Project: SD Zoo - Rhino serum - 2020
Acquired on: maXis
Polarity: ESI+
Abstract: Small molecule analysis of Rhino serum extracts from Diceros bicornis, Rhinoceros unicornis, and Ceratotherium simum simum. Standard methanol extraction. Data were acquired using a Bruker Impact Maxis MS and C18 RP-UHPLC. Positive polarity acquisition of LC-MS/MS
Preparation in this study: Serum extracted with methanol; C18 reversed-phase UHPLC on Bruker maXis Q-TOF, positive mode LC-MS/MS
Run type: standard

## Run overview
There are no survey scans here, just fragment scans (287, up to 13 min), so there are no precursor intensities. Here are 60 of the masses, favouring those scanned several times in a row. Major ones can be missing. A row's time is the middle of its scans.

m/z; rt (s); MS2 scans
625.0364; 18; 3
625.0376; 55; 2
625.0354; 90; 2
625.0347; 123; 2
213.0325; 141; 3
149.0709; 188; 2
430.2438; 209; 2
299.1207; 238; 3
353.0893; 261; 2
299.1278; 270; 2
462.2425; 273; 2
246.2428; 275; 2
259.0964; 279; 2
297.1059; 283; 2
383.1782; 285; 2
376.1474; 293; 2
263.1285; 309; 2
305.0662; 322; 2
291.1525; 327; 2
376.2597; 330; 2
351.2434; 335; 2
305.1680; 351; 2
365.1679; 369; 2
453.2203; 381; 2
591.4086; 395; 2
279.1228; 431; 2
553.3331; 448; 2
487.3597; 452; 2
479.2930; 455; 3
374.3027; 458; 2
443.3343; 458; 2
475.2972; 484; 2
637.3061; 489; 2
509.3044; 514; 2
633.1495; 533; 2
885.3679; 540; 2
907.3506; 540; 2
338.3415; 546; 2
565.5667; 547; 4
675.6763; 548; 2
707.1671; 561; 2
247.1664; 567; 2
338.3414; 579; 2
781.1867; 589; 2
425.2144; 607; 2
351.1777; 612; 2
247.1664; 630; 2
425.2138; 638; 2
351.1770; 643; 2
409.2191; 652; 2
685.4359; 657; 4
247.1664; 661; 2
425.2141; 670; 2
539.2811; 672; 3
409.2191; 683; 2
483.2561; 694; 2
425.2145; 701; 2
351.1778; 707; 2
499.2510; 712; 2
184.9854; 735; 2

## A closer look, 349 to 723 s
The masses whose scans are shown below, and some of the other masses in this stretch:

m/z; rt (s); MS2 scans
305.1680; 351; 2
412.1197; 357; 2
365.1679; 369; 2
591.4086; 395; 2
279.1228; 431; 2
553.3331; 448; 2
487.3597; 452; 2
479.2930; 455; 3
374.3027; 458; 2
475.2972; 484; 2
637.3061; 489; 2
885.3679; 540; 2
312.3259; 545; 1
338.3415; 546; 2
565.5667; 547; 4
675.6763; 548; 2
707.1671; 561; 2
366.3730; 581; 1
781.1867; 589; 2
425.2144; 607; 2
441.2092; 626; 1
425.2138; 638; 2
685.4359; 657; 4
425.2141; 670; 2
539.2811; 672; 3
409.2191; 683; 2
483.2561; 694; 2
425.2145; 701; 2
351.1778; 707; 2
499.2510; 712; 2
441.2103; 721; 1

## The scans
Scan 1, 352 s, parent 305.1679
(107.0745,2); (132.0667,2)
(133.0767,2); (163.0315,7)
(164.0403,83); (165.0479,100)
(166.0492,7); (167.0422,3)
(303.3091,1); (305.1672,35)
Formula candidates: C17H25N2OS+, score 0.58. If right, neutral C17H24N2OS, [M+H]+.

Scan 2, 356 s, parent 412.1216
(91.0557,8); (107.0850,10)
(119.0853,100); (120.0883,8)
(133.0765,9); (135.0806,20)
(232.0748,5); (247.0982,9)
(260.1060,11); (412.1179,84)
Fragments with one fitting formula: 135.0806 C9H11O+, 133.0765 C8H9N2+, 119.0853 C9H11+.

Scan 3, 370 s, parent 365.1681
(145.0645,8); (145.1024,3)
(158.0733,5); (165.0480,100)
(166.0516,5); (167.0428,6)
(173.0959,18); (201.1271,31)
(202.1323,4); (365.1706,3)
Formula candidates: C22H25N2OS+, score 0.76. If right, neutral C22H24N2OS, [M+H]+. Under C22H25N2OS+: assigned product ions: 201.1271 C14H17O+, 173.0959 C12H13O+, 165.0480 C8H9N2S+, 145.0645 C10H9O+.

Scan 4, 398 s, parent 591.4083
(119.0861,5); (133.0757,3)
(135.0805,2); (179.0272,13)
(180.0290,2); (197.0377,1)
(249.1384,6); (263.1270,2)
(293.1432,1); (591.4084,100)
Fragments with one fitting formula: 135.0805 C9H11O+, 133.0757 C8H9N2+, 119.0861 C9H11+.

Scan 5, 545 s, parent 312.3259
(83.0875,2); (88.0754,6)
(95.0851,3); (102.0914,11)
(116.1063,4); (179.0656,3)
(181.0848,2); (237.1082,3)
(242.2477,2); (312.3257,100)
C20H42NO+; most likely C20H41NO as [M+H]+. No structure assigned. Class: Fatty Acyls.
Annotated peaks:
  312.3257: precursor
  242.2477: C15H32NO+ (loss of C5H10)
  116.1063: C6H14NO+
  102.0914: C5H12NO+
  95.0851: C7H11+
  88.0754: C4H10NO+
Candidates for C20H41NO [M+H]+, with the chance of each:
  Icosanamide, CCCCCCCCCCCCCCCCCCCC(N)=O: 0.10
  something else: 0.90

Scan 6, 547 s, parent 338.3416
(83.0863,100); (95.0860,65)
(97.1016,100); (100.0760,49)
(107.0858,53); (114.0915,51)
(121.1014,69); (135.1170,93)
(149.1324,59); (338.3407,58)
Composition C22H44NO+; not identified further. Class: Fatty Acyls.
Annotated peaks:
  338.3407: precursor
  149.1324: C11H17+
  135.1170: C10H15+
  121.1014: C9H13+
  114.0915: C6H12NO+
  107.0858: C8H11+
  100.0760: C5H10NO+
  97.1016: C7H13+
  95.0860: C7H11+
  83.0863: C6H11+

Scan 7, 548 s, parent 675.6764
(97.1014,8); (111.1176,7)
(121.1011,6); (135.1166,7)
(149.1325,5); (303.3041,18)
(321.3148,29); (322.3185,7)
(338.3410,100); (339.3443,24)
Composition C44H87N2O2+; not identified further. Class: Fatty Acyls.
Annotated peaks:
  338.3410: C22H44NO+
  321.3148: C22H41O+
  303.3041: C22H39+
  149.1325: C11H17+
  135.1166: C10H15+
  121.1011: C9H13+
  111.1176: C8H15+
  97.1014: C7H13+

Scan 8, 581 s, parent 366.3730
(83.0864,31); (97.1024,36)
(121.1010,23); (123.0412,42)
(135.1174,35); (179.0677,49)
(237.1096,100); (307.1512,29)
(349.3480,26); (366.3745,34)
Mass differences fit NH3 to 349.3480. Fragments with one fitting formula: 121.1010 C9H13+.

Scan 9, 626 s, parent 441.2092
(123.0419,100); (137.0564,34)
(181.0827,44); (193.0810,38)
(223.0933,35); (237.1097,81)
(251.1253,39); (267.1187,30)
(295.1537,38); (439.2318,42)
C20H34NaO9+; most likely C20H34O9 as [M+Na]+. No structure assigned. A better scan would help confirm this.
Annotated peaks:
  295.1537: C16H23O5+
  251.1253: C12H20NaO4+
  237.1097: C11H18NaO4+
  223.0933: C10H16NaO4+
  181.0827: C8H14NaO3+
  137.0564: C6H10NaO2+
  123.0419: C5H8NaO2+

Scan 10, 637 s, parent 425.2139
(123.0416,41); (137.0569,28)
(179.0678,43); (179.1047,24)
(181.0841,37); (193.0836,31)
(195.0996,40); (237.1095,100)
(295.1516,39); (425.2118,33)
C20H34NaO8+; most likely C20H34O8 as [M+Na]+. No structure assigned.
Annotated peaks:
  425.2118: precursor
  295.1516: C14H24NaO5+
  237.1095: C11H18NaO4+
  195.0996: C9H16NaO3+
  193.0836: C9H14NaO3+
  181.0841: C8H14NaO3+
  179.1047: C9H16NaO2+
  179.0678: C8H12NaO3+
  137.0569: C6H10NaO2+
  123.0416: C5H8NaO2+

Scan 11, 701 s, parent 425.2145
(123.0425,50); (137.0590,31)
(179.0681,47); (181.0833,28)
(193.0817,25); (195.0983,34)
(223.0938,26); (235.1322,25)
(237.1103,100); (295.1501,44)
C20H34NaO8+; most likely C20H34O8 as [M+Na]+. No structure assigned.
Annotated peaks:
  237.1103: C11H18NaO4+
  235.1322: C14H19O3+
  223.0938: C10H16NaO4+
  195.0983: C9H16NaO3+
  181.0833: C8H14NaO3+
  179.0681: C8H12NaO3+
  137.0590: C8H9O2+
  123.0425: C5H8NaO2+

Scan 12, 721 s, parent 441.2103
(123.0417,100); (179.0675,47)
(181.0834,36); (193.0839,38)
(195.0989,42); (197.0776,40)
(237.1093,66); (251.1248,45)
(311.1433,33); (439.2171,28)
C20H34NaO9+; most likely C20H34O9 as [M+Na]+. No structure assigned. A better scan would help confirm this.
Annotated peaks:
  251.1248: C12H20NaO4+
  237.1093: C11H18NaO4+
  197.0776: C8H14NaO4+
  195.0989: C9H16NaO3+
  193.0839: C9H14NaO3+
  181.0834: C8H14NaO3+
  179.0675: C8H12NaO3+
  123.0417: C5H8NaO2+

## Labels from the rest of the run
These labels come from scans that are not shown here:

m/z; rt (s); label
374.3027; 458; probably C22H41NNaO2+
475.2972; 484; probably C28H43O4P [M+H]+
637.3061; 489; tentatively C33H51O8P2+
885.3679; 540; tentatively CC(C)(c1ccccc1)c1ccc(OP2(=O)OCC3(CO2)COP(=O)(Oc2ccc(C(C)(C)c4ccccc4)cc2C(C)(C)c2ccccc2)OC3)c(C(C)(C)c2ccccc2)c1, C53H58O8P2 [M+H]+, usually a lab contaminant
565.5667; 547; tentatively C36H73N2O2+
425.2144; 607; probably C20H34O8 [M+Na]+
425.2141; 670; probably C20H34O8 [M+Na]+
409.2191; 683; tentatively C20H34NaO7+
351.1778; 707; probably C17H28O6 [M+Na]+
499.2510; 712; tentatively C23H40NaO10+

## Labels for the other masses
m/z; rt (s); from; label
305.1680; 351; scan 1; unknown
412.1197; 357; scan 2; unknown
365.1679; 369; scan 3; unknown
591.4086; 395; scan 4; unknown
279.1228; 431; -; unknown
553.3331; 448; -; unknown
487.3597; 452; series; likely an ethoxylated polymer, one of a series 44.026 Da apart in neutral mass
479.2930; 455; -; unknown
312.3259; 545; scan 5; probably C20H41NO [M+H]+
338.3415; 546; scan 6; C22H44NO+
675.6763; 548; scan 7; C44H87N2O2+
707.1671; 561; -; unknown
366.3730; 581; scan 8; unknown
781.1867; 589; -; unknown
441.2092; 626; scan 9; probably C20H34O9 [M+Na]+
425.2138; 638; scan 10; probably C20H34O8 [M+Na]+
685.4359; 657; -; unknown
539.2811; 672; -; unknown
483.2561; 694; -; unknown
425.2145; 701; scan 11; probably C20H34O8 [M+Na]+
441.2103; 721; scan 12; probably C20H34O9 [M+Na]+